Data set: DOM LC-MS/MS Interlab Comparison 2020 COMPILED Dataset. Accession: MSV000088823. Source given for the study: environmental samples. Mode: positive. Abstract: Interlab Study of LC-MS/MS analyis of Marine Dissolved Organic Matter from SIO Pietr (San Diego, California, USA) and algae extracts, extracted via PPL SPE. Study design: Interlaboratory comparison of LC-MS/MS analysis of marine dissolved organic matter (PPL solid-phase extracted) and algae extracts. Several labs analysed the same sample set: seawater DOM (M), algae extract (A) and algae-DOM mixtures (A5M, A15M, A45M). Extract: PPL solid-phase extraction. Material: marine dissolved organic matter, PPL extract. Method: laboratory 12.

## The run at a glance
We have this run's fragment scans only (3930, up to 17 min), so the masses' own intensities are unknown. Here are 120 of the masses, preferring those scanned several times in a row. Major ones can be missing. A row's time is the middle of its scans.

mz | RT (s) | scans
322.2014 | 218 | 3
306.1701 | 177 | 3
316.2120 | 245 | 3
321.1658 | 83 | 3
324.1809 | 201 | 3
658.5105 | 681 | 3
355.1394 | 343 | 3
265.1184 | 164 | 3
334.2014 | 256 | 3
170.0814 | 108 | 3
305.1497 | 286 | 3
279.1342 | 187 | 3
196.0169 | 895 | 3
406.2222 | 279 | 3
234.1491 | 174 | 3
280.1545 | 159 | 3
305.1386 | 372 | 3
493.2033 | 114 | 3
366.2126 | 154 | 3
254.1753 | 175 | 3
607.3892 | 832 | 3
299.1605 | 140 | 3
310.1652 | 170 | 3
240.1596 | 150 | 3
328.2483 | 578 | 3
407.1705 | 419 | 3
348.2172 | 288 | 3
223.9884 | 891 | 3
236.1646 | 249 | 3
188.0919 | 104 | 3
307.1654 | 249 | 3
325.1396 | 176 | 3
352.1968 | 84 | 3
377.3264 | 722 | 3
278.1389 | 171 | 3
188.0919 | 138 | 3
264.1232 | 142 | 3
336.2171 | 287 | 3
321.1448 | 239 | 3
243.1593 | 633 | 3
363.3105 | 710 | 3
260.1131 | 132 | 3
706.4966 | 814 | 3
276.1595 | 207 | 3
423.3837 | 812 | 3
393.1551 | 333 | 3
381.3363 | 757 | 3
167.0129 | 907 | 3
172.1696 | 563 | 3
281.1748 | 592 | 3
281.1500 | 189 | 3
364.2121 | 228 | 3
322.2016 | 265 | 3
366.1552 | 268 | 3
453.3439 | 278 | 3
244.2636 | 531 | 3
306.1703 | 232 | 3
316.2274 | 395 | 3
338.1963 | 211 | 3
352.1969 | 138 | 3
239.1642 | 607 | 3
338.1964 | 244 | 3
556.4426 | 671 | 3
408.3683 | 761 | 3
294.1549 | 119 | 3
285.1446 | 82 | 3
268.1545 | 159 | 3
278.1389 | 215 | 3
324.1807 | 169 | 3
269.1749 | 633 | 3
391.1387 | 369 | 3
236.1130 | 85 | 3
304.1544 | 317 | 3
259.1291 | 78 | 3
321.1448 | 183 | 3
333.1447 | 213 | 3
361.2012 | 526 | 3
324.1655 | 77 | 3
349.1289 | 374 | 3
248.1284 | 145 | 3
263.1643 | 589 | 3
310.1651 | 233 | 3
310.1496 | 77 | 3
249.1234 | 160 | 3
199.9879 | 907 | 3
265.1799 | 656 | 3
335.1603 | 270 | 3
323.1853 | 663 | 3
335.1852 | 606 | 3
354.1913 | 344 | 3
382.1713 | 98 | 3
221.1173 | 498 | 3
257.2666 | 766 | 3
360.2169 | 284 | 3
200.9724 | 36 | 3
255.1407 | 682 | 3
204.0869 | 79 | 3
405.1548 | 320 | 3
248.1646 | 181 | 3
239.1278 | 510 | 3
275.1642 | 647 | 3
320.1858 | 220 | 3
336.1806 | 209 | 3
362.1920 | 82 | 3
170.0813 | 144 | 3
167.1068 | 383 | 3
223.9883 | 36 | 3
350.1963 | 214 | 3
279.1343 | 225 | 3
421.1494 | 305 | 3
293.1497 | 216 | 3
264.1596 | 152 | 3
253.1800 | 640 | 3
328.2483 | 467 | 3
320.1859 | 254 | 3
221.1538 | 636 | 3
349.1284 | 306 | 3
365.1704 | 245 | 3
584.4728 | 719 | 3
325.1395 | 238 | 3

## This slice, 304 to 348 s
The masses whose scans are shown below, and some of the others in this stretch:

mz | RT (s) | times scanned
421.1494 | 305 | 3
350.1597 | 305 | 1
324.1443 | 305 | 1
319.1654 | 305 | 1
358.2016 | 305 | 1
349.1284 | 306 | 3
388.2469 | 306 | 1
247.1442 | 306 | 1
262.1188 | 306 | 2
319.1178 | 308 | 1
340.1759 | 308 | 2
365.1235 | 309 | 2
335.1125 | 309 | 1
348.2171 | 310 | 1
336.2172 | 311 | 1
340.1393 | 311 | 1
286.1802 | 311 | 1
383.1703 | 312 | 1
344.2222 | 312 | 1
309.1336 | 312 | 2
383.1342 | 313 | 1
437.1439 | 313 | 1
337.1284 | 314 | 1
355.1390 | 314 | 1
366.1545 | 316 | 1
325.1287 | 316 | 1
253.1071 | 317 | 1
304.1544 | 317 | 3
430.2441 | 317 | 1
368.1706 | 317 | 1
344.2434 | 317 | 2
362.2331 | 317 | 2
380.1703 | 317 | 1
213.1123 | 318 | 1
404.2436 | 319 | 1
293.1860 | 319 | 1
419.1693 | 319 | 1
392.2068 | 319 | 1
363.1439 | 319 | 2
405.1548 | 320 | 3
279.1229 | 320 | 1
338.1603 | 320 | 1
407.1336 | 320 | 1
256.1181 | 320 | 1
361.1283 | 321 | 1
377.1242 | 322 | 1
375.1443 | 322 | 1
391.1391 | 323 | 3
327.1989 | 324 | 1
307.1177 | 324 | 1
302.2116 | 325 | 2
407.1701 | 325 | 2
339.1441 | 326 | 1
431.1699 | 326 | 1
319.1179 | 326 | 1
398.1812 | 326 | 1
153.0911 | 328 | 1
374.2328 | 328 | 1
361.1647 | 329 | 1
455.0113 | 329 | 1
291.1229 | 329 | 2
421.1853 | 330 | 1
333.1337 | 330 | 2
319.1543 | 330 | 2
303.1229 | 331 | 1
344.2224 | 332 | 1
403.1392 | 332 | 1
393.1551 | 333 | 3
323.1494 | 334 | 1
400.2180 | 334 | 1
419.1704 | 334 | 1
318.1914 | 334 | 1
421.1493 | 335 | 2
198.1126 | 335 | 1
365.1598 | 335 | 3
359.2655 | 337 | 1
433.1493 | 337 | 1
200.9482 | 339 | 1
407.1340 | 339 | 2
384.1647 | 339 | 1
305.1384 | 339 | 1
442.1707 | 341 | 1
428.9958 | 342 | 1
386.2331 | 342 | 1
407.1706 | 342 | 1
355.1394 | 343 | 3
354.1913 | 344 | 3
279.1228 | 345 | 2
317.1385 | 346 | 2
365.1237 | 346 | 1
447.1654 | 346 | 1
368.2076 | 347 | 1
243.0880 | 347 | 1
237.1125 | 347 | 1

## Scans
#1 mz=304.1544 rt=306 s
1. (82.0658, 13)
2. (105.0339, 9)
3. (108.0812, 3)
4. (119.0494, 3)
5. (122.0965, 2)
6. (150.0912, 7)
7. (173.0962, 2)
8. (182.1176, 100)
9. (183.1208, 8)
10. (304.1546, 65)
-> Likely formula C17H21NO4 ([M+H]+, ion C17H22NO4+). Estimated probability 0.98. Likely class: Benzene and substituted derivatives.
Annotated peaks: 304.1546 = C17H22NO4+ precursor; 182.1176 = C10H16NO2+; 150.0912 = C9H12NO+; 105.0339 = C7H5O+; 82.0658 = C5H8N+

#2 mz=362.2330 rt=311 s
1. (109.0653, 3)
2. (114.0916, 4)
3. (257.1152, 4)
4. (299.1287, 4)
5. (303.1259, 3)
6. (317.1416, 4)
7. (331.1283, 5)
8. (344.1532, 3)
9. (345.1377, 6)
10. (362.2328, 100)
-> Ion formula probably C21H32NO4+. Estimated probability 0.84.
Annotated peaks: 362.2328 = C21H32NO4+ precursor; 114.0916 = C6H12NO+; 109.0653 = C7H9O+

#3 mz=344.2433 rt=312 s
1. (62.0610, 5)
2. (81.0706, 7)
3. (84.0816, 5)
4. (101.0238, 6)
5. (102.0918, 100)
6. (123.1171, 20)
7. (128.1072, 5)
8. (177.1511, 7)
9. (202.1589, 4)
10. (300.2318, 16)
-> Likely formula C18H33NO5 ([M+H]+, ion C18H34NO5+). Estimated probability 0.82.
Annotated peaks: 128.1072 = C7H14NO+; 123.1171 = C9H15+; 102.0918 = C5H12NO+; 101.0238 = C4H5O3+; 84.0816 = C5H10N+; 81.0706 = C6H9+; 62.0610 = C2H8NO+

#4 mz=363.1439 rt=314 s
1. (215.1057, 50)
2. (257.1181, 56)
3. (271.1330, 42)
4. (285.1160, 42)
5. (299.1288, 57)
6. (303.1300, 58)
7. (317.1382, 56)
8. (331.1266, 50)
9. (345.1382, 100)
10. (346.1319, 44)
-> Ion formula C19H23O7+; adduct and structure open. Estimated probability 0.95.
Annotated peaks: 317.1382 = C18H21O5+; 299.1288 = C18H19O4+; 271.1330 = C17H19O3+; 257.1181 = C16H17O3+
Candidates for C19H22O7 [M+H]+, with the chance of each: Shinjulactone B, CC1=CC(=O)OC1C1(C)CC2OC(=O)CC3C(C)C(=O)C(O)=C1C23CO: 0.13; Diosbulbin C, CC12CC(c3ccoc3)OC13CC(OC3=O)C1C(C(=O)O)CC(O)CC12: 0.07; other: 0.80

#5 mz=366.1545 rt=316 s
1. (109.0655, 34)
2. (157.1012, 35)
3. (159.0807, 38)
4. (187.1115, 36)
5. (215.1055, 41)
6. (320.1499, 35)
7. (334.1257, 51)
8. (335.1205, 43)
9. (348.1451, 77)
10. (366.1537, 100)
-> Ion formula C18H24NO7+; adduct and structure open. Estimated probability 0.98.
Annotated peaks: 366.1537 = C18H24NO7+ precursor; 348.1451 = C18H22NO6+; 320.1499 = C17H22NO5+; 187.1115 = C13H15O+; 159.0807 = C11H11O+; 157.1012 = C12H13+; 109.0655 = C7H9O+

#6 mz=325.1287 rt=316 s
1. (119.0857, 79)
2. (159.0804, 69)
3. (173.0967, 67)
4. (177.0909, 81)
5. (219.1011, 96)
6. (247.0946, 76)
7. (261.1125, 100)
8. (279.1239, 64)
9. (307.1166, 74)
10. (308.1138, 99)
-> Likely formula C16H20O7 ([M+H]+, ion C16H21O7+). Estimated probability 0.83.
Annotated peaks: 279.1239 = C15H19O5+; 261.1125 = C15H17O4+; 177.0909 = C11H13O2+; 173.0967 = C12H13O+; 159.0804 = C11H11O+; 119.0857 = C9H11+

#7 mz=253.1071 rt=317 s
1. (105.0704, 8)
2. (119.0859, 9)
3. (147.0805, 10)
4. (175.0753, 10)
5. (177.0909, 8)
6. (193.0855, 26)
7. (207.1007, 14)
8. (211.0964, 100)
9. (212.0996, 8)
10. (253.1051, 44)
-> Ion formula C13H17O5+; adduct and structure open. Estimated probability 1.00.
Annotated peaks: 253.1051 = C13H17O5+ precursor; 211.0964 = C11H15O4+; 177.0909 = C11H13O2+; 175.0753 = C11H11O2+; 147.0805 = C10H11O+; 119.0859 = C9H11+; 105.0704 = C8H9+

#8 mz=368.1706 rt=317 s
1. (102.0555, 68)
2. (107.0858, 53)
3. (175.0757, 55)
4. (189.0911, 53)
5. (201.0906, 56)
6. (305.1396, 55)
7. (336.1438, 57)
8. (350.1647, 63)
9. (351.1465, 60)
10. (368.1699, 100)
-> Ion formula C18H26NO7+; adduct and structure open. Estimated probability 1.00.
Annotated peaks: 368.1699 = C18H26NO7+ precursor; 305.1396 = C17H21O5+; 189.0911 = C12H13O2+; 175.0757 = C11H11O2+; 107.0858 = C8H11+

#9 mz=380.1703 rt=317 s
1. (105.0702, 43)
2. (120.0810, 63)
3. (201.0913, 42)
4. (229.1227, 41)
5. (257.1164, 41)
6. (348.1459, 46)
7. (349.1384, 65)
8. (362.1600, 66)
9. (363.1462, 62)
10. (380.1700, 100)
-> Ion formula C19H26NO7+; adduct and structure open. Estimated probability 0.99.
Annotated peaks: 380.1700 = C19H26NO7+ precursor; 363.1462 = C19H23O7+; 362.1600 = C19H24NO6+; 348.1459 = C18H22NO6+; 229.1227 = C15H17O2+; 201.0913 = C13H13O2+; 105.0702 = C8H9+

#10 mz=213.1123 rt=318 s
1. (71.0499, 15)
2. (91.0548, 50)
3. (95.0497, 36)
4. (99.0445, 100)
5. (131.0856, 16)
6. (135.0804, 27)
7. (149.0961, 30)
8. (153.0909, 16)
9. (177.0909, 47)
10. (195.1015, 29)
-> Likely formula C11H16O4 ([M+H]+, ion C11H17O4+). Estimated probability 0.83.
Annotated peaks: 195.1015 = C11H15O3+; 177.0909 = C11H13O2+; 153.0909 = C9H13O2+; 149.0961 = C10H13O+; 135.0804 = C9H11O+; 131.0856 = C10H11+; 99.0445 = C5H7O2+; 95.0497 = C6H7O+; 91.0548 = C7H7+; 71.0499 = C4H7O+
Candidates for C11H16O4 [M+H]+, with the chance of each: 1-(2-methyl-5-oxooxolan-2-yl)hexane-2,5-dione, CC(=O)CCC(=O)CC1(C)CCC(=O)O1: 0.14; 4-[(2-methyl-5-oxooxolan-2-yl)methyl]pent-4-enoic acid, C=C(CCC(=O)O)CC1(C)CCC(=O)O1: 0.04; other: 0.82

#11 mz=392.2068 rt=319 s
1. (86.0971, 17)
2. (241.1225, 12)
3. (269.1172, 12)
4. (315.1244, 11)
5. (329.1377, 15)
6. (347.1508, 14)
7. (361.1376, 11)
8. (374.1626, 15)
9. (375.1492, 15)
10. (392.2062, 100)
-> Ion formula C21H30NO6+; adduct and structure open. Estimated probability 0.98.
Annotated peaks: 392.2062 = C21H30NO6+ precursor; 347.1508 = C19H23O6+; 315.1244 = C18H19O5+; 241.1225 = C16H17O2+

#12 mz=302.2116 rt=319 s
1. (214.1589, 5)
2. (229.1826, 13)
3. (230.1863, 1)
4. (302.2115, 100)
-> Ion formula probably C19H28NO2+. Estimated probability 0.62.
Annotated peaks: 302.2115 = C19H28NO2+ precursor; 229.1826 = C16H23N+•; 214.1589 = C15H20N+

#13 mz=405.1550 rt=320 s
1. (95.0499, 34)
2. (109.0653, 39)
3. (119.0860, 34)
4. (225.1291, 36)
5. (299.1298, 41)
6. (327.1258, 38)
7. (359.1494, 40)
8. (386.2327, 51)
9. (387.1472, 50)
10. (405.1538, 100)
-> Ion formula probably C21H25O8+. Estimated probability 0.81.
Annotated peaks: 405.1538 = C21H25O8+ precursor; 359.1494 = C20H23O6+; 299.1298 = C18H19O4+; 225.1291 = C16H17O+; 119.0860 = C9H11+; 109.0653 = C7H9O+; 95.0499 = C6H7O+

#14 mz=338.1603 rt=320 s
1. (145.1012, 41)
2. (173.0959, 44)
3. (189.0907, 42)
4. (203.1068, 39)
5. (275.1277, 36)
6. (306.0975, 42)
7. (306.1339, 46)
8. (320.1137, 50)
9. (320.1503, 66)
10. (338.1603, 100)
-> Ion formula C17H24NO6+; adduct and structure open. Estimated probability 1.00.
Annotated peaks: 338.1603 = C17H24NO6+ precursor; 320.1503 = C17H22NO5+; 306.1339 = C16H20NO5+; 275.1277 = C16H19O4+; 203.1068 = C13H15O2+; 189.0907 = C12H13O2+; 173.0959 = C12H13O+; 145.1012 = C11H13+

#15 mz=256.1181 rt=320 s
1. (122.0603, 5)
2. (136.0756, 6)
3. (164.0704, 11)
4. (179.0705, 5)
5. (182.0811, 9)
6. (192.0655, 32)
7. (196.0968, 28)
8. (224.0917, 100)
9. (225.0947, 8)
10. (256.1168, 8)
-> Likely formula C12H17NO5 ([M+H]+, ion C12H18NO5+). Estimated probability 0.91.
Annotated peaks: 256.1168 = C12H18NO5+ precursor; 224.0917 = C11H14NO4+; 196.0968 = C10H14NO3+; 192.0655 = C10H10NO3+; 182.0811 = C9H12NO3+; 179.0705 = C10H11O3+; 164.0704 = C9H10NO2+; 136.0756 = C8H10NO+; 122.0603 = C7H8NO+
Candidates for C12H17NO5 [M+H]+, with the chance of each: COC(=O)CCC1(C)C=C(CC(=O)OC)NC1=O: 0.08; COC(=O)C=C1CNC(=O)C1(C)CCC(=O)OC: 0.06; COC(=O)CCC1C(=O)NC2(C)OC(=O)CC12C: 0.04; other: 0.82

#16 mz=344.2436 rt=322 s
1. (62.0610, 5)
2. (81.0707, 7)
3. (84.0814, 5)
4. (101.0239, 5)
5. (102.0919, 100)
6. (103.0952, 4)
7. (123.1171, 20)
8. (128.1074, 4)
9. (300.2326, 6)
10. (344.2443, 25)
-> Likely formula C18H33NO5 ([M+H]+, ion C18H34NO5+). Estimated probability 0.82.
Annotated peaks: 344.2443 = C18H34NO5+ precursor; 128.1074 = C7H14NO+; 123.1171 = C9H15+; 102.0919 = C5H12NO+; 101.0239 = C4H5O3+; 84.0814 = C5H10N+; 81.0707 = C6H9+; 62.0610 = C2H8NO+

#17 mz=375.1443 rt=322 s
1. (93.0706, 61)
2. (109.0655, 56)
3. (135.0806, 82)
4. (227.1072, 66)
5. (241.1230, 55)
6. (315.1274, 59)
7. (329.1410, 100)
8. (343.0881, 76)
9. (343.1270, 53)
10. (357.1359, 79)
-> Likely formula C20H22O7 ([M+H]+, ion C20H23O7+). Estimated probability 0.96.
Annotated peaks: 241.1230 = C16H17O2+; 227.1072 = C15H15O2+; 135.0806 = C9H11O+; 109.0655 = C7H9O+; 93.0706 = C7H9+

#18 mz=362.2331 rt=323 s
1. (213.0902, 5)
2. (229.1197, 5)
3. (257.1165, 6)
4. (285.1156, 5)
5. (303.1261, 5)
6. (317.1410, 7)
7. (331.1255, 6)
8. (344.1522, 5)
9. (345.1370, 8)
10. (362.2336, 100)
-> Ion formula C21H32NO4+; adduct and structure open. This scan alone may not settle the call.

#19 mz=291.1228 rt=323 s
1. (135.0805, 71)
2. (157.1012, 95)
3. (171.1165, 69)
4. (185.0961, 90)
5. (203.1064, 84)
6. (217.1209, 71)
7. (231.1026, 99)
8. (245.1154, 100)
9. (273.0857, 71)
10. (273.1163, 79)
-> Likely formula C16H18O5 ([M+H]+, ion C16H19O5+). Estimated probability 0.85.
Annotated peaks: 231.1026 = C14H15O3+; 203.1064 = C13H15O2+; 185.0961 = C13H13O+; 171.1165 = C13H15+; 157.1012 = C12H13+; 135.0805 = C9H11O+

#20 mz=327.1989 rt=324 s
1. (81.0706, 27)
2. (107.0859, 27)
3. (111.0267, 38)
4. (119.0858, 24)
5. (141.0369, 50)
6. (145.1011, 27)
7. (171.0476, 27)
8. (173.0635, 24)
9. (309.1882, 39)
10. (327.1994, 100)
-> Ion formula C18H31O3S+; adduct and structure open. Estimated probability 0.95.
Annotated peaks: 327.1994 = C18H31O3S+ precursor; 309.1882 = C18H29O2S+; 173.0635 = C8H13O2S+; 171.0476 = C8H11O2S+; 145.1011 = C11H13+; 141.0369 = C7H9OS+; 119.0858 = C9H11+; 111.0267 = C6H7S+; 107.0859 = C8H11+; 81.0706 = C6H9+

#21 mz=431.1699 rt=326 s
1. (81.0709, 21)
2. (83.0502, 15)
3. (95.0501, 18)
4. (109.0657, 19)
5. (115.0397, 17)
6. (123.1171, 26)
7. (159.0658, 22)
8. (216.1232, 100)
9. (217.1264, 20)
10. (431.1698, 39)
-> Small ions: 159.0658 C7H11O4+, 123.1171 C9H15+, 115.0397 C5H7O3+.

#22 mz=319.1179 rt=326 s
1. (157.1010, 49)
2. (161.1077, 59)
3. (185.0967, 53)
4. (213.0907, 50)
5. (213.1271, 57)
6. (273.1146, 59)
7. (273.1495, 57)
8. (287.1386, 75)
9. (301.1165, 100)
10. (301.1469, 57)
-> Ion formula probably C17H19O6+. Estimated probability 0.80.
Annotated peaks: 213.1271 = C15H17O+; 213.0907 = C14H13O2+; 185.0967 = C13H13O+; 157.1010 = C12H13+

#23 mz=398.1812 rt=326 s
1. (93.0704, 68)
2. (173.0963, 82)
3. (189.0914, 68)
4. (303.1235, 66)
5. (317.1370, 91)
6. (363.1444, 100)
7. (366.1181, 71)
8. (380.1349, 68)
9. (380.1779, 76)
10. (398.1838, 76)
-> Ion formula C19H28NO8+; adduct and structure open. Estimated probability 1.00.
Annotated peaks: 398.1838 = C19H28NO8+ precursor; 363.1444 = C19H23O7+; 303.1235 = C17H19O5+; 189.0914 = C12H13O2+; 173.0963 = C12H13O+; 93.0704 = C7H9+

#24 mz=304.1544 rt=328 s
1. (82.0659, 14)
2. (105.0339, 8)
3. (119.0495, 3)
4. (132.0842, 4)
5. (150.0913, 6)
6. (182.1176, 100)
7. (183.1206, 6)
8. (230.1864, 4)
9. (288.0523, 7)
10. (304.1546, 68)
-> Likely formula C17H21NO4 ([M+H]+, ion C17H22NO4+). Estimated probability 0.99. Likely class: Benzene and substituted derivatives.
Annotated peaks: 304.1546 = C17H22NO4+ precursor; 182.1176 = C10H16NO2+; 150.0913 = C9H12NO+; 105.0339 = C7H5O+; 82.0659 = C5H8N+

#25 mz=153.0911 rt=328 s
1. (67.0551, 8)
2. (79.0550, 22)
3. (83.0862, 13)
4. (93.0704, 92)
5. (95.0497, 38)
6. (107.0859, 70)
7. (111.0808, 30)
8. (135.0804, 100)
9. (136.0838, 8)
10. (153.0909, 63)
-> Ion formula C9H13O2+; adduct and structure open. Estimated probability 1.00.
Annotated peaks: 153.0909 = C9H13O2+ precursor; 135.0804 = C9H11O+; 111.0808 = C7H11O+; 107.0859 = C8H11+; 95.0497 = C6H7O+; 93.0704 = C7H9+; 83.0862 = C6H11+; 79.0550 = C6H7+; 67.0551 = C5H7+

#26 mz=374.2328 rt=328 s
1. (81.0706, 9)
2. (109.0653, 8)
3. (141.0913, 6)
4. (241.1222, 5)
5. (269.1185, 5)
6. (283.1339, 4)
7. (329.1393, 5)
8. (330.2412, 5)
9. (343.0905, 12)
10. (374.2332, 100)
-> Ion formula probably C22H32NO4+. Estimated probability 0.72.
Annotated peaks: 374.2332 = C22H32NO4+ precursor; 241.1222 = C16H17O2+; 141.0913 = C8H13O2+; 109.0653 = C7H9O+; 81.0706 = C6H9+

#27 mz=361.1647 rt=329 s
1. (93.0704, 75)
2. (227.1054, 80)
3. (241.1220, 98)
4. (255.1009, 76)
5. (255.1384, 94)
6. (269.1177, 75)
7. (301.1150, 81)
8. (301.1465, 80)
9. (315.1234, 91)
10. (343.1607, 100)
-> Ion formula C20H25O6+; adduct and structure open. This scan alone may not settle the call. Estimated probability 0.97.
Annotated peaks: 315.1234 = C18H19O5+; 269.1177 = C17H17O3+; 255.1384 = C17H19O2+; 93.0704 = C7H9+

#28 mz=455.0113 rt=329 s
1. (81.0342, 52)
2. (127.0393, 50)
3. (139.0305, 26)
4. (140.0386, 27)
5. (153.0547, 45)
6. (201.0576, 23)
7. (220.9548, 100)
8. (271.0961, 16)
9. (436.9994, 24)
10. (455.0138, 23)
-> Small ions: 127.0393 C6H7O3+, 81.0342 C5H5O+.

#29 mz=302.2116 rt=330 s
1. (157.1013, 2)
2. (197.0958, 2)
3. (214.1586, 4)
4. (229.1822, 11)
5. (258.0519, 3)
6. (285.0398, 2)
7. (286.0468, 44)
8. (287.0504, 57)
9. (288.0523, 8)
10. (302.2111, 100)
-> Ion formula C19H28NO2+; adduct and structure open. This scan alone may not settle the call.

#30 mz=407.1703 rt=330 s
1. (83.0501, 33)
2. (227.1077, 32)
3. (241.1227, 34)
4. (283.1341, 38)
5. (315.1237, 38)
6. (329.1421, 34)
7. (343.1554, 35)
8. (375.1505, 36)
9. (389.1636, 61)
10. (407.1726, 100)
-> Likely formula C21H26O8 ([M+H]+, ion C21H27O8+). Estimated probability 0.92.
Annotated peaks: 407.1726 = C21H27O8+ precursor; 343.1554 = C20H23O5+; 315.1237 = C18H19O5+; 283.1341 = C18H19O3+; 241.1227 = C16H17O2+; 227.1077 = C15H15O2+; 83.0501 = C5H7O+
Candidates for C21H26O8 [M+H]+, with the chance of each: Ailantinol A, COC(=O)C(C)C1CC(=O)OC2CC3C(C)=CC(=O)C(O)C3(C)C3C(=O)OCC213: 0.19; C=C1C(O)C2(O)OCC34C(CC5C(C)=CC(=O)C(O)C5(C)C23)OC(=O)C(OC)C14: 0.03; other: 0.78

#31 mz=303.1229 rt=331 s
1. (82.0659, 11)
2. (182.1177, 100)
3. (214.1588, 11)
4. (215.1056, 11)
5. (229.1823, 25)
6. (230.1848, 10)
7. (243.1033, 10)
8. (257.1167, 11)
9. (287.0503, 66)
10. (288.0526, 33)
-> Ion formula probably C17H19O5+. May be an in-source fragment.

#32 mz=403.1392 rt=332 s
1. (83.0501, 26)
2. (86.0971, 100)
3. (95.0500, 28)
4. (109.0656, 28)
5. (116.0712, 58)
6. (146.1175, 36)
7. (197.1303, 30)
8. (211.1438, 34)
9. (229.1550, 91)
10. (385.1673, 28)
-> Small ions: 116.0712 C5H10NO2+, 109.0656 C7H9O+, 95.0500 C6H7O+, 86.0971 C5H12N+.

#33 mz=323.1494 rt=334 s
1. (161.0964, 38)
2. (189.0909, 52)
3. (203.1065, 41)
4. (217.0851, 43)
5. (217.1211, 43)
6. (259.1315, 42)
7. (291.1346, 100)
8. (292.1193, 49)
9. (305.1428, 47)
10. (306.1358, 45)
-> Neutral losses: C6H10O5 to 161.0964.

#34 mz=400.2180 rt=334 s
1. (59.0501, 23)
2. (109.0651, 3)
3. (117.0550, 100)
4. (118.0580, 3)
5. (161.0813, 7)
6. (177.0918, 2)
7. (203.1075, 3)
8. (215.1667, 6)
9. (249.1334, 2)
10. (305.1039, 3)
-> [M+NH4]+ of C16H30O10; best candidate, uncertain: COC(=O)COCCOCCOCCOCCOCCOCC(=O)OC. Estimated probability 0.57.
Annotated peaks: 161.0813 = C7H13O4+; 117.0550 = C5H9O3+; 59.0501 = C3H7O+
Candidates for C16H30O10 [M+NH4]+, with the chance of each: COC(=O)COCCOCCOCCOCCOCCOCC(=O)OC: 0.57; other: 0.43

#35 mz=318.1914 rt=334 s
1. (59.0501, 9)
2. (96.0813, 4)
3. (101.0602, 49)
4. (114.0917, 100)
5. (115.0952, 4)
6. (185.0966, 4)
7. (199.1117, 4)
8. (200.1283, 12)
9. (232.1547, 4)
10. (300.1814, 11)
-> Likely formula C15H27NO6 ([M+H]+, ion C15H28NO6+). Estimated probability 0.95. Likely class: Fatty Acyls.
Annotated peaks: 300.1814 = C15H26NO5+; 200.1283 = C10H18NO3+; 199.1117 = C14H15O+; 114.0917 = C6H12NO+; 101.0602 = C5H9O2+; 96.0813 = C6H10N+; 59.0501 = C3H7O+

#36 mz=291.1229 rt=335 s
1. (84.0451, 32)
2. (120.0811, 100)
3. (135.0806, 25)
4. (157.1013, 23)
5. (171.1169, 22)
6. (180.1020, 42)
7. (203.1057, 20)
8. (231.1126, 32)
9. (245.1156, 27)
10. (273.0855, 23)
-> Small ions: 171.1169 C13H15+, 157.1013 C12H13+, 135.0806 C9H11O+, 120.0811 C8H10N+, 84.0451 C4H6NO+.

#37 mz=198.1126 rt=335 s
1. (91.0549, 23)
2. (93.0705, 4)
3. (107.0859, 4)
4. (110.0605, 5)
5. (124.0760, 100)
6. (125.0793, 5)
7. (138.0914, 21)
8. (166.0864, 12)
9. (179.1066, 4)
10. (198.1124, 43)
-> Ion formula C10H16NO3+; adduct and structure open. Estimated probability 1.00.
Annotated peaks: 198.1124 = C10H16NO3+ precursor; 166.0864 = C9H12NO2+; 138.0914 = C8H12NO+; 124.0760 = C7H10NO+; 110.0605 = C6H8NO+; 93.0705 = C7H9+; 91.0549 = C7H7+

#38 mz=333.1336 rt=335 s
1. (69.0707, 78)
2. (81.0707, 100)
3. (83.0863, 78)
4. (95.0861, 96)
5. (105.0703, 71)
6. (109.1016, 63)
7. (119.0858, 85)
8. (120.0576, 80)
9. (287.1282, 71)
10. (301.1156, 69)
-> Ion formula C18H21O6+; adduct and structure open. Estimated probability 1.00.
Annotated peaks: 287.1282 = C17H19O4+; 120.0576 = C8H8O+•; 119.0858 = C9H11+; 109.1016 = C8H13+; 105.0703 = C8H9+; 95.0861 = C7H11+; 83.0863 = C6H11+; 81.0707 = C6H9+; 69.0707 = C5H9+

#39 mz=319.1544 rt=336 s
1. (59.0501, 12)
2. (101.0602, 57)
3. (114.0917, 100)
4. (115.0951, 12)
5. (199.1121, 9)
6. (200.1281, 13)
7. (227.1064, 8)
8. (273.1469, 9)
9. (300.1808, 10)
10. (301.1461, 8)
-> Ion formula C18H23O5+; adduct and structure open. This scan alone may not settle the call.

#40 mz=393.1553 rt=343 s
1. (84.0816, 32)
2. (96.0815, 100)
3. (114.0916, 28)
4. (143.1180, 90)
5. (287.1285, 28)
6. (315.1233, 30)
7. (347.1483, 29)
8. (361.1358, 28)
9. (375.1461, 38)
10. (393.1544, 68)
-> Neutral losses: H2O to 375.1461. Small ions: 143.1180 C7H15N2O+, 114.0916 C6H12NO+, 96.0815 C6H10N+, 84.0816 C5H10N+. Candidate ion formulas, none certain: C21H21N4O4+ 0.25.

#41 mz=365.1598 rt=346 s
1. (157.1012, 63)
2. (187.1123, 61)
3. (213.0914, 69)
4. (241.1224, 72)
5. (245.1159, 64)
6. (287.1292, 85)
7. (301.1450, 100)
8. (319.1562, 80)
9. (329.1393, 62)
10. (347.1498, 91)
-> Likely formula C19H24O7 ([M+H]+, ion C19H25O7+). Estimated probability 0.92.
Annotated peaks: 347.1498 = C19H23O6+; 329.1393 = C19H21O5+; 319.1562 = C18H23O5+; 301.1450 = C18H21O4+; 287.1292 = C17H19O4+; 241.1224 = C16H17O2+; 213.0914 = C14H13O2+; 187.1123 = C13H15O+; 157.1012 = C12H13+

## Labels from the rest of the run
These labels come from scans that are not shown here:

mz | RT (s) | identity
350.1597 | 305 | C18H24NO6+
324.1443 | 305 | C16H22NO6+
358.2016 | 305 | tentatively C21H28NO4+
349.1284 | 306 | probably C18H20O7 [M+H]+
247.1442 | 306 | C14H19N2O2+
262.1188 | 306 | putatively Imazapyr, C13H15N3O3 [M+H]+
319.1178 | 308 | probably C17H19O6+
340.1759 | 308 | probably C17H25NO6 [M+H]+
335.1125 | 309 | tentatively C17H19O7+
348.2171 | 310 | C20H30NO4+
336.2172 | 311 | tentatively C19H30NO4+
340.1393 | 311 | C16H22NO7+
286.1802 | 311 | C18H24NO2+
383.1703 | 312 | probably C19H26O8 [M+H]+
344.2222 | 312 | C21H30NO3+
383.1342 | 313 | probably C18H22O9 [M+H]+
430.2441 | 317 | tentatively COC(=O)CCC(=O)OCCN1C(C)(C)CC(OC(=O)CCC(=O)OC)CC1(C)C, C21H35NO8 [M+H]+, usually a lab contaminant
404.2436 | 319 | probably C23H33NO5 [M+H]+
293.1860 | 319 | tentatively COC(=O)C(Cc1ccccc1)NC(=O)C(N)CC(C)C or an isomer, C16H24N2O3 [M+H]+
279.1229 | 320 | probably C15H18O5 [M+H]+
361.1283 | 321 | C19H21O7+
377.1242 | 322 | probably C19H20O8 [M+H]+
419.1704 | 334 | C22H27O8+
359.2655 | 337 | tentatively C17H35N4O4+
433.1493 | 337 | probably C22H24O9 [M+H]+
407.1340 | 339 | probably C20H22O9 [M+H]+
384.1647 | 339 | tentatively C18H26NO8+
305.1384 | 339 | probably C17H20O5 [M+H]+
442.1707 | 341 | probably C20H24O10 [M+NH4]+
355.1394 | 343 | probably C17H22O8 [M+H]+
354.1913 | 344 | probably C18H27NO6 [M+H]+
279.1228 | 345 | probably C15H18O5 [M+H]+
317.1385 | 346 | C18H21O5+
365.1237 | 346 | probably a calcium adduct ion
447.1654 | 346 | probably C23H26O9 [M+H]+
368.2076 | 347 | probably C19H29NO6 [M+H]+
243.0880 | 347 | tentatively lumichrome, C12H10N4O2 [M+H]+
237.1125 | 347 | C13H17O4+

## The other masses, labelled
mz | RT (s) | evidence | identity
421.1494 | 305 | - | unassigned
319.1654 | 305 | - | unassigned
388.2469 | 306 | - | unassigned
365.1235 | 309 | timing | probably [M+H-H2O]+ of the molecule that gives 383.1342 (C18H22O9)
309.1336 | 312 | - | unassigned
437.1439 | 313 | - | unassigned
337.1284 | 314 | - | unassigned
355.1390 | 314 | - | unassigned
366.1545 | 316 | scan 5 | C18H24NO7+
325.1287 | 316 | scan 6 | probably C16H20O7 [M+H]+
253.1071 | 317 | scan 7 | C13H17O5+
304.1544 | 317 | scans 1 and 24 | probably C17H21NO4 [M+H]+
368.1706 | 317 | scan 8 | C18H26NO7+
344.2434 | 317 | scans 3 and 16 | probably C18H33NO5 [M+H]+
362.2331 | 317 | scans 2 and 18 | tentatively C21H32NO4+
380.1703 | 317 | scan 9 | C19H26NO7+
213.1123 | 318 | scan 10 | probably C11H16O4 [M+H]+
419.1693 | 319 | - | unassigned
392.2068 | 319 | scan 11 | C21H30NO6+
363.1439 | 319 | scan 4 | C19H23O7+
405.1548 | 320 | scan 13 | tentatively C21H25O8+
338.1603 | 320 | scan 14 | C17H24NO6+
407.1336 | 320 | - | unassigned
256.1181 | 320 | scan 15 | probably C12H17NO5 [M+H]+
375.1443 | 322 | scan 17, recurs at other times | probably C20H22O7 [M+H]+ (perhaps background, or a peak's tail)
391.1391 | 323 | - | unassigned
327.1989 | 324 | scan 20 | C18H31O3S+
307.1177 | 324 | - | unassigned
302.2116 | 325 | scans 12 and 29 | tentatively C19H28NO2+
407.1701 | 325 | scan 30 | probably C21H26O8 [M+H]+
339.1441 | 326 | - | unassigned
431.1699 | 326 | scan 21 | unassigned
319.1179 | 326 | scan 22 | tentatively C17H19O6+
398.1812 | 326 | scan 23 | C19H28NO8+
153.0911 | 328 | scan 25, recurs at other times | C9H13O2+ (perhaps background, or a peak's tail)
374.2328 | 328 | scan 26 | tentatively C22H32NO4+
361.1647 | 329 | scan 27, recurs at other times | probably C20H25O6+ (perhaps background, or a peak's tail)
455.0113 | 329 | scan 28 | unassigned
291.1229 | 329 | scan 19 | probably C16H18O5 [M+H]+
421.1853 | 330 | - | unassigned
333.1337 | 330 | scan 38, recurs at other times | C18H21O6+ (perhaps background, or a peak's tail)
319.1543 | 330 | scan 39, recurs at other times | probably C18H23O5+ (perhaps background, or a peak's tail)
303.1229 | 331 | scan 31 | tentatively C17H19O5+
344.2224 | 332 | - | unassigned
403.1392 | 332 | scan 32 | unassigned
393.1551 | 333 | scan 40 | unassigned
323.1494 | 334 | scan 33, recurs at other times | unassigned (perhaps background, or a peak's tail)
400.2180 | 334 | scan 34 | tentatively COC(=O)COCCOCCOCCOCCOCCOCC(=O)OC, C16H30O10 [M+NH4]+, usually a lab contaminant
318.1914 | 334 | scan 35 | probably C15H27NO6 [M+H]+
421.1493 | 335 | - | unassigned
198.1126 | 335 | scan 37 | C10H16NO3+
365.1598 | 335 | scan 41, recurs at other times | probably C19H24O7 [M+H]+ (perhaps background, or a peak's tail)
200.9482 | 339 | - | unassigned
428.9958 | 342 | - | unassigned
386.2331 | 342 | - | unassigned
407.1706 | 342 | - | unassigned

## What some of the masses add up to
- At 313 s, 2 masses probably come from one molecule, C18H22O9: 383.1342 [M+H]+ and 365.1235 [M+H-H2O]+.